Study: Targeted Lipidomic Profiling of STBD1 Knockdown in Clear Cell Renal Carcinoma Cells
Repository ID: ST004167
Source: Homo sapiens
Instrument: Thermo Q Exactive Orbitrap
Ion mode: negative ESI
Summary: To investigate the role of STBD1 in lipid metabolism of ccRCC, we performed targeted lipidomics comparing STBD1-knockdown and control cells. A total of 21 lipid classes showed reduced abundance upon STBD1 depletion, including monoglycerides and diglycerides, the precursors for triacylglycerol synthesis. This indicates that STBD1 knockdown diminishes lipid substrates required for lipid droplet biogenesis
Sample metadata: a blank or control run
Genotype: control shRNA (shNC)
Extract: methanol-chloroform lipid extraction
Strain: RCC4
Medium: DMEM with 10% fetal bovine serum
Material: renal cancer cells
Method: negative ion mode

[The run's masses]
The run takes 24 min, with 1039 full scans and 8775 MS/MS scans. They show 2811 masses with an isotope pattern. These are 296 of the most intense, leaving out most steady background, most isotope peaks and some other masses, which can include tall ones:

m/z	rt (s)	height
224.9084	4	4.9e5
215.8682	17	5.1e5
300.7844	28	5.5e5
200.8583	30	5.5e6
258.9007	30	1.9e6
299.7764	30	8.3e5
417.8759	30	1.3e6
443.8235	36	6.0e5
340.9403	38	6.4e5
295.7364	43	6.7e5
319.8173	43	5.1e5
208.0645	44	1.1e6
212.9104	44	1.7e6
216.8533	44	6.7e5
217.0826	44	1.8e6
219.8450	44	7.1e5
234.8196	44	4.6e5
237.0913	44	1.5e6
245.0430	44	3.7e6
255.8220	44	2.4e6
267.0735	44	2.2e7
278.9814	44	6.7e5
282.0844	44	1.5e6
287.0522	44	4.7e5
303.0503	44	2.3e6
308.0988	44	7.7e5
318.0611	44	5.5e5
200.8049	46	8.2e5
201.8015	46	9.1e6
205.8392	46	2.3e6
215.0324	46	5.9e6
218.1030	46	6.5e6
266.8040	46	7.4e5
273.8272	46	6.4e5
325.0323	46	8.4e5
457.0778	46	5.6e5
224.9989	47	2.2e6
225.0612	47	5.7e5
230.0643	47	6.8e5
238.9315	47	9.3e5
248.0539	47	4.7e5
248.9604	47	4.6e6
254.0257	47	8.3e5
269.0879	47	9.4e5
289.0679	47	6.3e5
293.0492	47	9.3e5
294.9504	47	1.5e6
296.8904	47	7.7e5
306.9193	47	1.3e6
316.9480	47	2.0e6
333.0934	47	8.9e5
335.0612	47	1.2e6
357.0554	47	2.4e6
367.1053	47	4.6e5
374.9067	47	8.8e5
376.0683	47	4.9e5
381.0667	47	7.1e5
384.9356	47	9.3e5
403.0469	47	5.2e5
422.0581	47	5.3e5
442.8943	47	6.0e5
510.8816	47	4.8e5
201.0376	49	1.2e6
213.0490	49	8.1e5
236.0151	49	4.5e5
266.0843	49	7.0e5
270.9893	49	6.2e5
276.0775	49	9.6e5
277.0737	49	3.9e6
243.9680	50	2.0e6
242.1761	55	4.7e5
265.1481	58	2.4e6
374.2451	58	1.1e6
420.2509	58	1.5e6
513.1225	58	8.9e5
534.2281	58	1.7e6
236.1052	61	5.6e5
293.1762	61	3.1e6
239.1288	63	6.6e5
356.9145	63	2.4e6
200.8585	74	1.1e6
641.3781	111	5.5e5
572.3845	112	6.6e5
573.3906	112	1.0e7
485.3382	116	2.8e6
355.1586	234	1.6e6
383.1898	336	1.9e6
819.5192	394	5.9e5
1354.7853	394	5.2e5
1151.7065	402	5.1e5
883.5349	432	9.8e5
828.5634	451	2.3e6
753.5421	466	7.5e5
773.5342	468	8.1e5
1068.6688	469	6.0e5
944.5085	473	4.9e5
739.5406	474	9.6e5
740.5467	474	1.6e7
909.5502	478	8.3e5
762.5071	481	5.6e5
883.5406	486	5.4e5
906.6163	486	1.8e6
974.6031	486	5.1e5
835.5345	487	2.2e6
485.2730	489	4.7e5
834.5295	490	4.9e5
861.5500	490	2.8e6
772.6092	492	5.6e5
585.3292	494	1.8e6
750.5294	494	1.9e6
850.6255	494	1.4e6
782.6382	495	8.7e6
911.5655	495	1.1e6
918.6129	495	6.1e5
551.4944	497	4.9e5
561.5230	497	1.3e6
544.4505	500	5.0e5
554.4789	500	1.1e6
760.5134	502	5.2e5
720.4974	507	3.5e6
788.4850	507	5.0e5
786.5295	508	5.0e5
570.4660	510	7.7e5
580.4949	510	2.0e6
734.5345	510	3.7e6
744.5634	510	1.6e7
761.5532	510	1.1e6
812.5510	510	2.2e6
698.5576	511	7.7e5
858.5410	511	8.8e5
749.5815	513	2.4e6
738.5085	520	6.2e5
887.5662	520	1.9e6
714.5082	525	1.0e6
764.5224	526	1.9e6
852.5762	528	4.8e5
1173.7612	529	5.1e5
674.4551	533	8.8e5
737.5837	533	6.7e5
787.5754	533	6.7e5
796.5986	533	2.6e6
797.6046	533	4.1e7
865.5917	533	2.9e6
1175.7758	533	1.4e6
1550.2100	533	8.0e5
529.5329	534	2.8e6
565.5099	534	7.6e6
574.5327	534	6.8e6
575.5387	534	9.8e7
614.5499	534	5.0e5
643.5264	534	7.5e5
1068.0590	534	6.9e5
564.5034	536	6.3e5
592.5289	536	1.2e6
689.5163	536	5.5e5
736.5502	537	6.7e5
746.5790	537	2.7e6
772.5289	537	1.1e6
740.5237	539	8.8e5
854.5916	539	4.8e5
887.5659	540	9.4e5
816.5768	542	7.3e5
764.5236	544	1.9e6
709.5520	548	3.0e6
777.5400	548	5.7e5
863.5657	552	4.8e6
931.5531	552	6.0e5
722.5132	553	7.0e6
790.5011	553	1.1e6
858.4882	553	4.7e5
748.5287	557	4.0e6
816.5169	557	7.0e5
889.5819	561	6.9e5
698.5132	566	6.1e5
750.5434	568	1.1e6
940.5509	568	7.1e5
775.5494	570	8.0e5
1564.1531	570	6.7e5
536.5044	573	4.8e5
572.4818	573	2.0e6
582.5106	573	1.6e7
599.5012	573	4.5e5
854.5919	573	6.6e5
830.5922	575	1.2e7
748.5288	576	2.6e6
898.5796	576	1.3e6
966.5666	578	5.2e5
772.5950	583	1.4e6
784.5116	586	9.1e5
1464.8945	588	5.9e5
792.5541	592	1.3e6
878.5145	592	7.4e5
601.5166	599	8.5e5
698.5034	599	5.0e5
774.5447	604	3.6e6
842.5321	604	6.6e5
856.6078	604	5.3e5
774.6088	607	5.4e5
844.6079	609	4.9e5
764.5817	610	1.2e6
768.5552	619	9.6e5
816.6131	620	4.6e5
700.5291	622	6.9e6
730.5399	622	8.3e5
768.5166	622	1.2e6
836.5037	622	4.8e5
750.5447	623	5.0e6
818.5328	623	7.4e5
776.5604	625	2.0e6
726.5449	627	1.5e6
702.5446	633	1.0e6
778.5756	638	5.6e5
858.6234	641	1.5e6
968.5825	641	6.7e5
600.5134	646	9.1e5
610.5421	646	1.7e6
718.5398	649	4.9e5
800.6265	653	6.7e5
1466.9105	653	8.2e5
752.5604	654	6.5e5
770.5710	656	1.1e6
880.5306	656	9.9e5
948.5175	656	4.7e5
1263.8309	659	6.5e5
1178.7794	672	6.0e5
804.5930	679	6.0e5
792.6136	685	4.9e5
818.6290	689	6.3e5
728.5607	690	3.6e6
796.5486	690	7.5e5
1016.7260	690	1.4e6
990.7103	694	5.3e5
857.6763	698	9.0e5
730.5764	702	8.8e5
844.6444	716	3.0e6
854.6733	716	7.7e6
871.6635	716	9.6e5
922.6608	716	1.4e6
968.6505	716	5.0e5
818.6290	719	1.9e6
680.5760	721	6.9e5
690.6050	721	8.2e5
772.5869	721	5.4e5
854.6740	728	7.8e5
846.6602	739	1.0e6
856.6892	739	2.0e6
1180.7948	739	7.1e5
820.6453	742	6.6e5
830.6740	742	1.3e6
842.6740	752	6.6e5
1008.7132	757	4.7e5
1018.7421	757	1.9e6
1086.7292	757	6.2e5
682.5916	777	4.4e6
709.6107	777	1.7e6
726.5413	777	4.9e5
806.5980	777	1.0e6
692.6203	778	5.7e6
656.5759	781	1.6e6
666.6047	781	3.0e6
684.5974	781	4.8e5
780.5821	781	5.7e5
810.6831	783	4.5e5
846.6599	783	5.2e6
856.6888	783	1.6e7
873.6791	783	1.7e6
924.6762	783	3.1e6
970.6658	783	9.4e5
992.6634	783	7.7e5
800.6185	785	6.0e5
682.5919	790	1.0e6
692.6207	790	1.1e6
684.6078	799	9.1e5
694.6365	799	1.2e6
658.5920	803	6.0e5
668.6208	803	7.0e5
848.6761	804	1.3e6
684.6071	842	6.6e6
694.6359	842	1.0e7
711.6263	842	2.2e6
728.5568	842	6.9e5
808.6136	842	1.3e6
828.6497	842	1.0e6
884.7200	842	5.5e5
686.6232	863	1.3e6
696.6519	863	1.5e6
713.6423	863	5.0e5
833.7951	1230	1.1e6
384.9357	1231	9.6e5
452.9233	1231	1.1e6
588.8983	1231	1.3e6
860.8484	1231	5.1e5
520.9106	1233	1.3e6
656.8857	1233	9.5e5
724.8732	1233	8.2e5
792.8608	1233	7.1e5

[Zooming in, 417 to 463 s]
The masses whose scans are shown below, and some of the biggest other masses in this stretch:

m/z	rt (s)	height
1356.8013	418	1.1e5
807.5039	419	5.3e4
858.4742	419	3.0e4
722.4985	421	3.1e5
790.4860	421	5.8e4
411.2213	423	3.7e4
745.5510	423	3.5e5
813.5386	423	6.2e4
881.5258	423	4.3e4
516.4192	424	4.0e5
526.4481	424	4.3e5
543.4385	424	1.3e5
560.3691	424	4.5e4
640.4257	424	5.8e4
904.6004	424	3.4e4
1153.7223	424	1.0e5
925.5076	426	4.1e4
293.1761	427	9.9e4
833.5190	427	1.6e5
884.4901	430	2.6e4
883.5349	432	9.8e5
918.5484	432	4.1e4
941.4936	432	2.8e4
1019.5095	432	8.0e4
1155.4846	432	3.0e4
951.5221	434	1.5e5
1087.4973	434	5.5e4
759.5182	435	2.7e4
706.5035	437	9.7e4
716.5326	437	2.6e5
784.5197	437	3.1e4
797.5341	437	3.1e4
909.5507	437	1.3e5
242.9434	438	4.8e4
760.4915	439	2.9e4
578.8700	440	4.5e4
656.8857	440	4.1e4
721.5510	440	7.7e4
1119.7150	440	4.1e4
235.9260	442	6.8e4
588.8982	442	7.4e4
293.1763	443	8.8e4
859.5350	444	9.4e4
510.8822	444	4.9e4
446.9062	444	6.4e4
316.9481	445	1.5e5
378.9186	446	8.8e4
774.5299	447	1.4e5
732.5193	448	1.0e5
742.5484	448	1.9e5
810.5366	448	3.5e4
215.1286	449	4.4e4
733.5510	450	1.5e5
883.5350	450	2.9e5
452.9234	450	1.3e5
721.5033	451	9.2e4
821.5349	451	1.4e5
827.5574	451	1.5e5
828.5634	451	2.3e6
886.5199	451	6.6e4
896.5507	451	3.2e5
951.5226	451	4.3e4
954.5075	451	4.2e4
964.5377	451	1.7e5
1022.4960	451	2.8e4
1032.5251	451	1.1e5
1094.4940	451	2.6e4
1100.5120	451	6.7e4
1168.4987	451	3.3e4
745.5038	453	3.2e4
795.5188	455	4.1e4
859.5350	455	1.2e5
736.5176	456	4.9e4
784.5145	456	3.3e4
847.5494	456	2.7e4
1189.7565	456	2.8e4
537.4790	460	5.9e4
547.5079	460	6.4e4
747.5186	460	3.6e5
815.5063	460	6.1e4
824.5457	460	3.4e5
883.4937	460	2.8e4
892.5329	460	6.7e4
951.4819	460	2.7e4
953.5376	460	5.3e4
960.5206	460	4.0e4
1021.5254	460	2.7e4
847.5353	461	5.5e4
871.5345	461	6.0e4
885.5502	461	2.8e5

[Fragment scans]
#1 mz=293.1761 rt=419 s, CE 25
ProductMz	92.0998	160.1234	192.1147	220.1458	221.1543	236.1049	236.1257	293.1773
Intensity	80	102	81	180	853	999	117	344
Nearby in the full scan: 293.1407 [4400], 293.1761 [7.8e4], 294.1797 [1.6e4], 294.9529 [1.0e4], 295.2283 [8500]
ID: C17H25O4-; most likely C17H26O4 as [M-H]-. No structure assigned.
Chance of each structure for C17H26O4 [M-H]-:
CC(C)(C)C1=CC(O)(CCC(=O)O)C=C(C(C)(C)C)C1=O, p=0.36
CCOC(=O)C1=CC(O)(C(C)(C)C)C(=O)C(C(C)(C)C)=C1, p=0.04
(3,5-ditert-butyl-4-hydroxyphenyl) 3-hydroxypropanoate, CC(C)(C)c1cc(OC(=O)CCO)cc(C(C)(C)C)c1O, p=0.04
none of these, p=0.56
Annotated peaks:
m/z 293.1773 precursor
m/z 236.1049 C13H16O4-•
m/z 221.1543 C14H21O2- loss of C3H4O2

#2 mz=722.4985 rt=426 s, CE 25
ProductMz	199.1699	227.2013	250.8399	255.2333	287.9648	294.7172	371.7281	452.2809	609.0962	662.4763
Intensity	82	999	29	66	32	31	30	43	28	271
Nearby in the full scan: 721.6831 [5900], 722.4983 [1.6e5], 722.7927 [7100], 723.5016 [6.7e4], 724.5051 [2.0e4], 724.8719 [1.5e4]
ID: Fragments are those of a phosphatidylcholine. Mass fits PC 14:0_14:0, C36H72NO8P, as [M+HCOO]-. The spectrum gives chain length, not branching or attachment site.
Annotated peaks:
m/z 662.4763 C35H69NO8P- loss of C2H4O2
m/z 255.2333 C16H31O2-
m/z 227.2013 C14H27O2-
m/z 199.1699 C12H23O2-

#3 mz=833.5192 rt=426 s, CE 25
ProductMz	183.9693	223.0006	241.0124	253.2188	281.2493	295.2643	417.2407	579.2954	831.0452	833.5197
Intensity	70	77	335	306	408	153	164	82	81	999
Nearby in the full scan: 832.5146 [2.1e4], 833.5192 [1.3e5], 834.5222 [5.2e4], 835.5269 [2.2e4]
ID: C43H78O13P-; most likely C43H79O13P as [M-H]-. No structure assigned. Likely class: Glycerophospholipids.
Annotated peaks:
m/z 833.5197 precursor
m/z 579.2954 C27H48O11P-
m/z 417.2407 C21H38O6P-
m/z 295.2643 C19H35O2-
m/z 281.2493 C18H33O2-
m/z 241.0124 C6H10O8P-
m/z 223.0006 C6H8O7P-

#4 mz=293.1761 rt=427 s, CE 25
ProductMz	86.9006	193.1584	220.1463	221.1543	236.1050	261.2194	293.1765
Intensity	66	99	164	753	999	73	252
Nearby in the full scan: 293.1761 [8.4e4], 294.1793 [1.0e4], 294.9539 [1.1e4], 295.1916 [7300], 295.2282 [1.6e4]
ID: Ion formula C17H25O4-; adduct and structure open.
Annotated peaks:
m/z 293.1765 precursor
m/z 236.1050 C13H16O4-•
m/z 221.1543 C14H21O2- loss of C3H4O2
m/z 220.1463 C14H20O2-•

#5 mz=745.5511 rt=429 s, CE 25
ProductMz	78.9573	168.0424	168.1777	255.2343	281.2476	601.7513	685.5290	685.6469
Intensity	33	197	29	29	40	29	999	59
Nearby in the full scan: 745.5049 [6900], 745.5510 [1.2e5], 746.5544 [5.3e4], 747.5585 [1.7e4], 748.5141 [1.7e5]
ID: sphingomyelin; SM 34:2;O2; C39H77N2O6P; [M+HCOO]-. Sum composition; the individual chains are not resolved.
Annotated peaks:
m/z 685.5290 C38H74N2O6P- loss of C2H4O2
m/z 281.2476 C18H33O2-
m/z 168.0424 C4H11NO4P-

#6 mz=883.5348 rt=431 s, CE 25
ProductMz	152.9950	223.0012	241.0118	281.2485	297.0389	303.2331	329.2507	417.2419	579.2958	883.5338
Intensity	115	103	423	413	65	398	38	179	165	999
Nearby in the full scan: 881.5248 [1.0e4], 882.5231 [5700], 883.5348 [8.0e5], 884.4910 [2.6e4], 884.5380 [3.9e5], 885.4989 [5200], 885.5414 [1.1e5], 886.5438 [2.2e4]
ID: Level 3: PI 18:1_20:4 | C47H81O13P | [M-H]-.
Annotated peaks:
m/z 883.5338 precursor
m/z 417.2419 C21H38O6P-
m/z 303.2331 C20H31O2-
m/z 297.0389 C9H14O9P-
m/z 281.2485 C18H33O2-
m/z 241.0118 C6H10O8P-
m/z 223.0012 C6H8O7P-
m/z 152.9950 C3H6O5P-

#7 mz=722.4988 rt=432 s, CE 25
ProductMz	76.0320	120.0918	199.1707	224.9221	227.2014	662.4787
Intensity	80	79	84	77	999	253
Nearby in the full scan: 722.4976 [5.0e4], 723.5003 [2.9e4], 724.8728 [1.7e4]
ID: [M+HCOO]- of PC 14:0_14:0, C36H72NO8P (rule-based lipid annotation).
Annotated peaks:
m/z 227.2014 C14H27O2-
m/z 199.1707 C12H23O2-

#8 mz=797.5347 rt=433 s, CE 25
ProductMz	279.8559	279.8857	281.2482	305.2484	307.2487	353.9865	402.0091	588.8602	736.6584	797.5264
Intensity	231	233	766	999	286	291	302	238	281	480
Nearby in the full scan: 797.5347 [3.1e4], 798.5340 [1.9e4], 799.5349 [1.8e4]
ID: C44H78O10P-; most likely C44H79O10P as [M-H]-. No structure assigned. Likely class: Glycerophospholipids.
Annotated peaks:
m/z 797.5264 precursor
m/z 307.2487 C16H35O5-
m/z 305.2484 C20H33O2-
m/z 281.2482 C18H33O2-

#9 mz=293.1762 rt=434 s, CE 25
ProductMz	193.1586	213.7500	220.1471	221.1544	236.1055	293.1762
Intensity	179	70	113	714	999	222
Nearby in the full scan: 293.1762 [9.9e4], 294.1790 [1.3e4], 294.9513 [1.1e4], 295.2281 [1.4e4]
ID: C17H25O4-; most likely C17H26O4 as [M-H]-. No structure assigned.
Chance of each structure for C17H26O4 [M-H]-:
CC(C)(C)C1=CC(O)(CCC(=O)O)C=C(C(C)(C)C)C1=O, p=0.05
CCOC(=O)C1=CC(O)(C(C)(C)C)C(=O)C(C(C)(C)C)=C1, p=0.04
CCOC(=O)c1cc(O)c(C(C)(C)C)c(C(C)(C)C)c1O (in silico), p=0.04
none of these, p=0.87
Annotated peaks:
m/z 293.1762 precursor
m/z 236.1055 C13H16O4-•
m/z 221.1544 C14H21O2- loss of C3H4O2
m/z 220.1471 C14H20O2-•

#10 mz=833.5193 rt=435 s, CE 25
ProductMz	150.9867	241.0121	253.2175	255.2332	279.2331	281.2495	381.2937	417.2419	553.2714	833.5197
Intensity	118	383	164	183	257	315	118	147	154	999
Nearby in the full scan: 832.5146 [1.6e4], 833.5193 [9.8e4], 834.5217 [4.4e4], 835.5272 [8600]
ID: [M-H]- of PI 34:2, C43H79O13P (rule-based lipid annotation).
Annotated peaks:
m/z 833.5197 precursor
m/z 417.2419 C21H38O6P-
m/z 279.2331 C18H31O2-
m/z 255.2332 C16H31O2-
m/z 253.2175 C16H29O2-
m/z 241.0121 C6H10O8P-

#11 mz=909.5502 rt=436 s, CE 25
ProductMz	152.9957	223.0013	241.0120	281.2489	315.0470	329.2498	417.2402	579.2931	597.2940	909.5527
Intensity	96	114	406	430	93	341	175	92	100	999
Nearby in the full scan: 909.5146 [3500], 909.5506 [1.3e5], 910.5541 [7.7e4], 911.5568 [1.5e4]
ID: phosphatidylinositol; PI 18:1_22:5; C49H83O13P; [M-H]-.
Annotated peaks:
m/z 909.5527 precursor
m/z 579.2931 C27H48O11P-
m/z 417.2402 C21H38O6P-
m/z 281.2489 C18H33O2-
m/z 241.0120 C6H10O8P-
m/z 223.0013 C6H8O7P-
m/z 152.9957 C3H6O5P-

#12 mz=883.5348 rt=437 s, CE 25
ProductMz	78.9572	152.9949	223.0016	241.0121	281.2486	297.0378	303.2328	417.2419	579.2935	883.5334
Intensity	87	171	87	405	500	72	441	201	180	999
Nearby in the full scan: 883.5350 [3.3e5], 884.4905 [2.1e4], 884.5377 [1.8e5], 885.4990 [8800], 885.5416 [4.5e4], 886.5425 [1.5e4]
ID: The fragments point to phosphatidylinositol: PI 18:1_20:4, C47H81O13P, [M-H]-.
Annotated peaks:
m/z 883.5334 precursor
m/z 579.2935 C27H48O11P-
m/z 417.2419 C21H38O6P-
m/z 303.2328 C20H31O2-
m/z 297.0378 C9H14O9P-
m/z 281.2486 C18H33O2-
m/z 241.0121 C6H10O8P-
m/z 223.0016 C6H8O7P-
m/z 152.9949 C3H6O5P-

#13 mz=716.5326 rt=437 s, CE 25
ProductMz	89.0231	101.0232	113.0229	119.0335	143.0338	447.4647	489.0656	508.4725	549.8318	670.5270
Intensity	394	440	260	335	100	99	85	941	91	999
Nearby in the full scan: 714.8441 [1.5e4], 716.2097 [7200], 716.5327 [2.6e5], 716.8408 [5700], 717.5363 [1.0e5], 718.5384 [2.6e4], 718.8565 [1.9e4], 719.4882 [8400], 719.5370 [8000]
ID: Ion formula C39H74NO10-; adduct and structure open. Likely class: Sphingolipids.
Annotated peaks:
m/z 670.5270 C38H72NO8- loss of CH2O2
m/z 508.4725 C32H62NO3-

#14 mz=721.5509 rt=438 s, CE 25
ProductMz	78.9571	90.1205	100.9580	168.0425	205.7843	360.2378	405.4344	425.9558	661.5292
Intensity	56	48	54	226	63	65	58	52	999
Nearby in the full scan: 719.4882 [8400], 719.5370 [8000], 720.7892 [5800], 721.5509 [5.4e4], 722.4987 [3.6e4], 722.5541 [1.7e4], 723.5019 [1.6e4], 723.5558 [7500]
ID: Lipid: SM 32:0;O2 (C37H77N2O6P, [M+HCOO]-).
Annotated peaks:
m/z 661.5292 C36H74N2O6P- loss of C2H4O2
m/z 168.0425 C4H11NO4P-

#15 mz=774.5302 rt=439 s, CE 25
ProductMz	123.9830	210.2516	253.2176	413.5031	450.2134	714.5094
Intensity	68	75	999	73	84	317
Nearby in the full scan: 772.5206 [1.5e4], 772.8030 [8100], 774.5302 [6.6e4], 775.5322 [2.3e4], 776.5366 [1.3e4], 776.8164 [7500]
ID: Lipid: PC 16:1_16:1 (C40H76NO8P, [M+HCOO]-).
Annotated peaks:
m/z 714.5094 C39H73NO8P- loss of C2H4O2
m/z 253.2176 C16H29O2-

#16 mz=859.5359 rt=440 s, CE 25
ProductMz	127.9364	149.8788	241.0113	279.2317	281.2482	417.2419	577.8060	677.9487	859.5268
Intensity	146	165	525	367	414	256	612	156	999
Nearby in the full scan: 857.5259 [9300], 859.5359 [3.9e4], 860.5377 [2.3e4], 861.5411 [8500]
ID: The fragments point to phosphatidylinositol: PI 18:1_18:2, C45H81O13P, [M-H]-. Chain lengths come from the fragments; sn-positions and double-bond positions are open.
Annotated peaks:
m/z 859.5268 precursor
m/z 417.2419 C21H38O6P-
m/z 281.2482 C18H33O2-
m/z 241.0113 C6H10O8P-

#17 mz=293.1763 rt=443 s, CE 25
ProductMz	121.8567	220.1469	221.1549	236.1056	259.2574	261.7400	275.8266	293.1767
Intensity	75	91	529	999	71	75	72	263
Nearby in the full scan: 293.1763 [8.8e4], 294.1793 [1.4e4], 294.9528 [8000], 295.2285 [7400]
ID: C17H25O4-; most likely C17H26O4 as [M-H]-. No structure assigned.
Chance of each structure for C17H26O4 [M-H]-:
CC(C)(C)C1=CC(O)(CCC(=O)O)C=C(C(C)(C)C)C1=O, p=0.36
CCOC(=O)C1=CC(O)(C(C)(C)C)C(=O)C(C(C)(C)C)=C1, p=0.04
(3,5-ditert-butyl-4-hydroxyphenyl) 3-hydroxypropanoate, CC(C)(C)c1cc(OC(=O)CCO)cc(C(C)(C)C)c1O, p=0.04
none of these, p=0.56
Annotated peaks:
m/z 293.1767 precursor
m/z 236.1056 C13H16O4-•
m/z 221.1549 C14H21O2- loss of C3H4O2

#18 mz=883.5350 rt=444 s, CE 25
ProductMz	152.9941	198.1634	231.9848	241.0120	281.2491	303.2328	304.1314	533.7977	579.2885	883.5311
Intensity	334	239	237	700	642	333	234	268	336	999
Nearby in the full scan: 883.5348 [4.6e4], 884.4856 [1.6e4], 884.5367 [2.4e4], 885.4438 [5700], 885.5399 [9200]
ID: Fragments are those of a phosphatidylinositol. Mass fits PI 18:1_20:4, C47H81O13P, as [M-H]-.
Annotated peaks:
m/z 883.5311 precursor
m/z 304.1314 C17H20O5-•
m/z 303.2328 C20H31O2-
m/z 281.2491 C18H33O2-
m/z 241.0120 C6H10O8P-

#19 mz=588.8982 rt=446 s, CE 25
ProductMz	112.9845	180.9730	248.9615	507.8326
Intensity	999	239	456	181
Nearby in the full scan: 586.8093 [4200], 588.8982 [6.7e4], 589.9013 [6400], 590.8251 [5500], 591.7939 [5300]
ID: Reads as inorganic or metal-containing ion.

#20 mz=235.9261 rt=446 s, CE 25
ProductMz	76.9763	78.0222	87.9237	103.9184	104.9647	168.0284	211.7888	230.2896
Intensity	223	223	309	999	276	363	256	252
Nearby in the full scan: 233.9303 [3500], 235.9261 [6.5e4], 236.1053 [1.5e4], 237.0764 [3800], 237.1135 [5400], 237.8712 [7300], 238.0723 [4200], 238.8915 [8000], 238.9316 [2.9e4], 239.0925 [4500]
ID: Reads as inorganic or metal-containing ion.

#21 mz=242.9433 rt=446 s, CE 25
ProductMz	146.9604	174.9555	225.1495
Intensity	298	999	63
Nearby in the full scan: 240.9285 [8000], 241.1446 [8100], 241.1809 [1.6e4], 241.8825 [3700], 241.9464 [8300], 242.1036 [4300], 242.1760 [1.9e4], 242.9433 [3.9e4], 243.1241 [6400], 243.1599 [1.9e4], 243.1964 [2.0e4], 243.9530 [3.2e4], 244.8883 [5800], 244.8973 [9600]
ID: Reads as inorganic or metal-containing ion. This scan alone may not settle the call. The spectrum may be mixed.

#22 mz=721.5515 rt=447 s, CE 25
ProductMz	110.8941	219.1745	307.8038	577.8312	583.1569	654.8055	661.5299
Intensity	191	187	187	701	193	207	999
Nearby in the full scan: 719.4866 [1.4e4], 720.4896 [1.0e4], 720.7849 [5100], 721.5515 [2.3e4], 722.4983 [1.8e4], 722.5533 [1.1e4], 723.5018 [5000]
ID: Tentative composition C38H78N2O8P-. This scan alone may not settle the call. Some main peaks are unassigned, so the spectrum may be mixed.

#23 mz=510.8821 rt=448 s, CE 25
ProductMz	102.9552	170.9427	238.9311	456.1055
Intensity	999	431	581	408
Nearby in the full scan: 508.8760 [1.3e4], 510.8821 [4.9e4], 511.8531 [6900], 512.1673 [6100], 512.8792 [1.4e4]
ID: Reads as inorganic or metal-containing ion.

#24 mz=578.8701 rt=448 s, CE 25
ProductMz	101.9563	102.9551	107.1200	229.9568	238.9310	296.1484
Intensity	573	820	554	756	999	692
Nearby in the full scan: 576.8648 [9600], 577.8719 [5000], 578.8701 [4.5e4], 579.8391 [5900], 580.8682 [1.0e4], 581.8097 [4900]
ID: Reads as inorganic or metal-containing ion.

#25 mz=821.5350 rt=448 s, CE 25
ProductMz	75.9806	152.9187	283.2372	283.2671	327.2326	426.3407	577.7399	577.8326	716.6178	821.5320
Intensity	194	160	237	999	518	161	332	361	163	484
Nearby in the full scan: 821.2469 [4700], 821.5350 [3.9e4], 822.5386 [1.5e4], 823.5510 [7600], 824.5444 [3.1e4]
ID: Tentative composition C46H78O10P-.

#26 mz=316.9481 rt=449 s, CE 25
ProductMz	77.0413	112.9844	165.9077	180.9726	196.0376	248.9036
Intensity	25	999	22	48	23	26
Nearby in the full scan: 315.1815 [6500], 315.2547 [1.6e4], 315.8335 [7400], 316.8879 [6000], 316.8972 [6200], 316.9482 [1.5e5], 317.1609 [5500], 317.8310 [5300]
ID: Reads as inorganic or metal-containing ion.

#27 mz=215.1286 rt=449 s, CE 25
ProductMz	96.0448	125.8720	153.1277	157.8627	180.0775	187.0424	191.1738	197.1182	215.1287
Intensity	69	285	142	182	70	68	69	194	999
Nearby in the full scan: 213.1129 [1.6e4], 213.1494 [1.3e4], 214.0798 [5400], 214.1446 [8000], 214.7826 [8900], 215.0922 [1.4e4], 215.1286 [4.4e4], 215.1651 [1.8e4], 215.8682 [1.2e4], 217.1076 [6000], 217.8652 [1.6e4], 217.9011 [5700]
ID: C11H19O4-; most likely C11H20O4 as [M-H]-. No structure assigned.

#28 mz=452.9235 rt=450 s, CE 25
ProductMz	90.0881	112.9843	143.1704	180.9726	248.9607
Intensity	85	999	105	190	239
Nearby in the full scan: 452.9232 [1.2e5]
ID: Probably not a sample metabolite as such: salt cluster ion, C7H7O14Na6-.

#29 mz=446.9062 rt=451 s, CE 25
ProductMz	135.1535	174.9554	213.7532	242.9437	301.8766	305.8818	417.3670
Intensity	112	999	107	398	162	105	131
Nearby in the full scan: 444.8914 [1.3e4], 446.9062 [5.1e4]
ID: Reads as inorganic or metal-containing ion.

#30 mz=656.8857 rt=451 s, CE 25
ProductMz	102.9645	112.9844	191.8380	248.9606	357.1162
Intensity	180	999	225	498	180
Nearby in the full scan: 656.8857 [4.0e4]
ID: Reads as inorganic or metal-containing ion.

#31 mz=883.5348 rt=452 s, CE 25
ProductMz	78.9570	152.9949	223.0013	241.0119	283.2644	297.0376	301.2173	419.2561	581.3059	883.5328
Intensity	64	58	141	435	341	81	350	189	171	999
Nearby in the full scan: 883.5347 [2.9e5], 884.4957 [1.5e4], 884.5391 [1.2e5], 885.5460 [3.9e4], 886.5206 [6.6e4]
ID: [M-H]- of PI 18:0_20:5, C47H81O13P (rule-based lipid annotation).
Annotated peaks:
m/z 883.5328 precursor
m/z 419.2561 C21H40O6P-
m/z 301.2173 C20H29O2-
m/z 297.0376 C9H14O9P-
m/z 283.2644 C18H35O2-
m/z 241.0119 C6H10O8P-
m/z 223.0013 C6H8O7P-
m/z 152.9949 C3H6O5P-

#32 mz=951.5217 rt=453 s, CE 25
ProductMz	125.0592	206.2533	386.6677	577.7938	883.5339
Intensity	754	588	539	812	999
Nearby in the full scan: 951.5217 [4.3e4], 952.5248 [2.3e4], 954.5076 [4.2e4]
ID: Comes out with scan 18, and the two masses fit one molecule, C47H81O13P, as [M-H]- there and [M-H+HCOONa]- here. The ion is then C48H81NaO15P-.

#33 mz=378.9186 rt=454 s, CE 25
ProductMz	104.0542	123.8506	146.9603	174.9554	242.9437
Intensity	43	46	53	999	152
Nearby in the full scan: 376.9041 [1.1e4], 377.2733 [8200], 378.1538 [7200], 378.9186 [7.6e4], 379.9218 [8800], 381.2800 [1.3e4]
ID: Reads as inorganic or metal-containing ion.

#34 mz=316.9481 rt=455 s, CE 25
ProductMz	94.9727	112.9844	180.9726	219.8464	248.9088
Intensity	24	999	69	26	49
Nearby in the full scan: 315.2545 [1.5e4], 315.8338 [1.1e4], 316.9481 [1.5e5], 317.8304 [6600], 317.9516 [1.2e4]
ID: Reads as inorganic or metal-containing ion.

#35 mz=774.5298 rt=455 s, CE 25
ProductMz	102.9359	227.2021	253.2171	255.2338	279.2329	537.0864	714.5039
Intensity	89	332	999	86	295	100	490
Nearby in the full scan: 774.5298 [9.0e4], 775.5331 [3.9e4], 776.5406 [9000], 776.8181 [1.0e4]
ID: PC 16:1_16:1, C40H76NO8P, [M+HCOO]-; phosphatidylcholine by its class-specific fragments. Chain lengths come from the fragments; sn-positions and double-bond positions are open.
Annotated peaks:
m/z 279.2329 C18H31O2-
m/z 255.2338 C16H31O2-
m/z 253.2171 C16H29O2-
m/z 227.2021 C14H27O2-

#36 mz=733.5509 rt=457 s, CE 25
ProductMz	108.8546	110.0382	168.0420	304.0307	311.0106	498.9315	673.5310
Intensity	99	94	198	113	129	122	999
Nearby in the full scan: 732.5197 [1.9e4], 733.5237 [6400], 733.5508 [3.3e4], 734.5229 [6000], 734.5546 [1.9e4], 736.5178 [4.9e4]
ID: Level 3: SM 33:1;O2 | C38H77N2O6P | [M+HCOO]-.
Annotated peaks:
m/z 168.0420 C8H8O4-•

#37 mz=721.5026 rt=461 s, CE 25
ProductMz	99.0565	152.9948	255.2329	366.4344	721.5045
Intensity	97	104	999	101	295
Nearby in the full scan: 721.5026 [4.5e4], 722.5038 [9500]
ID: Tentative composition C38H74O10P-.
Annotated peaks:
m/z 721.5045 precursor
m/z 255.2329 C16H31O2-

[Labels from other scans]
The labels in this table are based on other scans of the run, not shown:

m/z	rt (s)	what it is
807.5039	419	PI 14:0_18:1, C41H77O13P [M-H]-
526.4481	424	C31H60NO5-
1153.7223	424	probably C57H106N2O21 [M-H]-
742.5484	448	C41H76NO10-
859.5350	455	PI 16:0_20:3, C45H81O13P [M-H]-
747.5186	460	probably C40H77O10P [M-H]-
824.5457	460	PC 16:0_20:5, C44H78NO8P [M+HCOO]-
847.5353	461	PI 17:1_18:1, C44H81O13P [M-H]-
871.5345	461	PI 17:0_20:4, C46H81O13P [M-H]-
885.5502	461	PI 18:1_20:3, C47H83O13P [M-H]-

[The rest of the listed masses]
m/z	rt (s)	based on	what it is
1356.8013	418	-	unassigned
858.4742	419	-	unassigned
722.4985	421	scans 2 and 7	PC 14:0_14:0, C36H72NO8P [M+HCOO]-
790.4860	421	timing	probably [M+HCOO+HCOONa]- of the molecule that gives 722.4985 (PC 14:0_14:0)
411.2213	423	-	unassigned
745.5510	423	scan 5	SM 34:2;O2, C39H77N2O6P [M+HCOO]-
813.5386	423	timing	probably [M+HCOO+HCOONa]- of the molecule that gives 745.5510 (SM 34:2;O2)
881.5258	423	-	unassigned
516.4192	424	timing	probably [M+Cl]- of the molecule that gives 526.4481 (C30H59NO3)
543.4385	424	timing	probably [M+NO3]- of the molecule that gives 526.4481 (C30H59NO3)
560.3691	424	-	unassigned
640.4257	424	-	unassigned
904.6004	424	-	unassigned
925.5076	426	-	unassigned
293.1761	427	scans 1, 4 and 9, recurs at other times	probably C17H26O4 [M-H]- (perhaps background, or a peak's tail)
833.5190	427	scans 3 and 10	PI 34:2, C43H79O13P [M-H]-
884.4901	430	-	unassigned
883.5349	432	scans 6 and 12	PI 18:1_20:4, C47H81O13P [M-H]-
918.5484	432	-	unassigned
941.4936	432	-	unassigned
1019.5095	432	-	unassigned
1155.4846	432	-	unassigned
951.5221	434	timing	probably [M-H+HCOONa]- of the molecule that gives 883.5349 (PI 18:1_20:4)
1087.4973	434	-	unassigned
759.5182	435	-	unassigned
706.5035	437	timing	probably [M+Cl]- of the molecule that gives 716.5326 (C38H73NO8)
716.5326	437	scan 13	C39H74NO10-, which with 706.5035 and 784.5197 fits [M+HCOO]- of C38H73NO8
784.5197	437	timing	probably [M+HCOO+HCOONa]- of the molecule that gives 716.5326 (C38H73NO8)
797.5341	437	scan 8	probably C44H79O10P [M-H]-
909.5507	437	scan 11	PI 18:1_22:5, C49H83O13P [M-H]-
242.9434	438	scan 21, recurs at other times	probably an inorganic or metal-containing ion (perhaps background, or a peak's tail)
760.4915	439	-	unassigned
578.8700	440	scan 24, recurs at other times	probably an inorganic or metal-containing ion (perhaps background, or a peak's tail)
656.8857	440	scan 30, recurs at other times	probably an inorganic or metal-containing ion (perhaps background, or a peak's tail)
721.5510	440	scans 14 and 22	SM 32:0;O2, C37H77N2O6P [M+HCOO]-
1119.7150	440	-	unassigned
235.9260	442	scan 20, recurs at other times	probably an inorganic or metal-containing ion (perhaps background, or a peak's tail)
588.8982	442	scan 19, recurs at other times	probably an inorganic or metal-containing ion (perhaps background, or a peak's tail)
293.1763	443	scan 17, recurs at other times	probably C17H26O4 [M-H]- (perhaps background, or a peak's tail)
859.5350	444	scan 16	PI 18:1_18:2, C45H81O13P [M-H]-
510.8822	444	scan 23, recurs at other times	probably an inorganic or metal-containing ion (perhaps background, or a peak's tail)
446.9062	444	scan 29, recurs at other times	probably an inorganic or metal-containing ion (perhaps background, or a peak's tail)
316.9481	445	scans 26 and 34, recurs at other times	probably an inorganic or metal-containing ion (perhaps background, or a peak's tail)
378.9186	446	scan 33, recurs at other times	probably an inorganic or metal-containing ion (perhaps background, or a peak's tail)
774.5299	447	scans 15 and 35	PC 16:1_16:1, C40H76NO8P [M+HCOO]-
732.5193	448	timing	probably [M+Cl]- of the molecule that gives 742.5484 (C40H75NO8)
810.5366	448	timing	probably [M+HCOO+HCOONa]- of the molecule that gives 742.5484 (C40H75NO8)
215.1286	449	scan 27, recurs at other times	probably C11H20O4 [M-H]- (perhaps background, or a peak's tail)
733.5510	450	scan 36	SM 33:1;O2, C38H77N2O6P [M+HCOO]-
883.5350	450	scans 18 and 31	PI 18:1_20:4, C47H81O13P [M-H]-
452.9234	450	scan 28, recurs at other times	probably a salt cluster ion (perhaps background, or a peak's tail)
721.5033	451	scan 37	tentatively C38H74O10P-
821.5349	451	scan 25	tentatively C46H78O10P-
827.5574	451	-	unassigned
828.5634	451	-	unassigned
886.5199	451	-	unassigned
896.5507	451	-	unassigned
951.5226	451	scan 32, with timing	probably [M-H+HCOONa]- of the molecule that gives 883.5350 (PI 18:1_20:4)
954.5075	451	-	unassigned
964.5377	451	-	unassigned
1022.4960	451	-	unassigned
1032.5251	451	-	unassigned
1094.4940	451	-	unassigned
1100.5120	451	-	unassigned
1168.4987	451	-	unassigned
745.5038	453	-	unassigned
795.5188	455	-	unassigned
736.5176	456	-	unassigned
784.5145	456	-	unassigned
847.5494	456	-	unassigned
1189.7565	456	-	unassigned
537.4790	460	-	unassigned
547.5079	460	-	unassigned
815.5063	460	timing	probably [M-H+HCOONa]- of the molecule that gives 747.5186 (C40H77O10P)
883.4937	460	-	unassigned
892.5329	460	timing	probably [M+HCOO+HCOONa]- of the molecule that gives 824.5457 (PC 16:0_20:5)
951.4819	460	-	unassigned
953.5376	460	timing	probably [M-H+HCOONa]- of the molecule that gives 885.5502 (PI 18:1_20:3)
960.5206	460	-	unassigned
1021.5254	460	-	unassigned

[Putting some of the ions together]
- At 421 s, 2 masses probably come from one molecule, PC 14:0_14:0 (C36H72NO8P): 722.4985 [M+HCOO]- and 790.4860 [M+HCOO+HCOONa]-.
- At 423 s, 2 masses probably come from one molecule, SM 34:2;O2 (C39H77N2O6P): 745.5510 [M+HCOO]- and 813.5386 [M+HCOO+HCOONa]-.
- At 424 s, 3 masses probably come from one molecule, C30H59NO3: 526.4481 [M+HCOO]-, 516.4192 [M+Cl]- and 543.4385 [M+NO3]-.
- At 432 s, 2 masses probably come from one molecule, PI 18:1_20:4 (C47H81O13P): 883.5349 [M-H]- and 951.5221 [M-H+HCOONa]-.
- At 437 s, 3 masses probably come from one molecule, C38H73NO8: 716.5326 [M+HCOO]-, 706.5035 [M+Cl]- and 784.5197 [M+HCOO+HCOONa]-.
- At 448 s, 3 masses probably come from one molecule, C40H75NO8: 742.5484 [M+HCOO]-, 732.5193 [M+Cl]- and 810.5366 [M+HCOO+HCOONa]-.
- At 450 s, 2 masses probably come from one molecule, PI 18:1_20:4 (C47H81O13P): 883.5350 [M-H]- and 951.5226 [M-H+HCOONa]-.
- At 460 s, 2 masses probably come from one molecule, PC 16:0_20:5 (C44H78NO8P): 824.5457 [M+HCOO]- and 892.5329 [M+HCOO+HCOONa]-.
- At 460 s, 2 masses probably come from one molecule, C40H77O10P: 747.5186 [M-H]- and 815.5063 [M-H+HCOONa]-.
- At 461 s, 2 masses probably come from one molecule, PI 18:1_20:3 (C47H83O13P): 885.5502 [M-H]- and 953.5376 [M-H+HCOONa]-.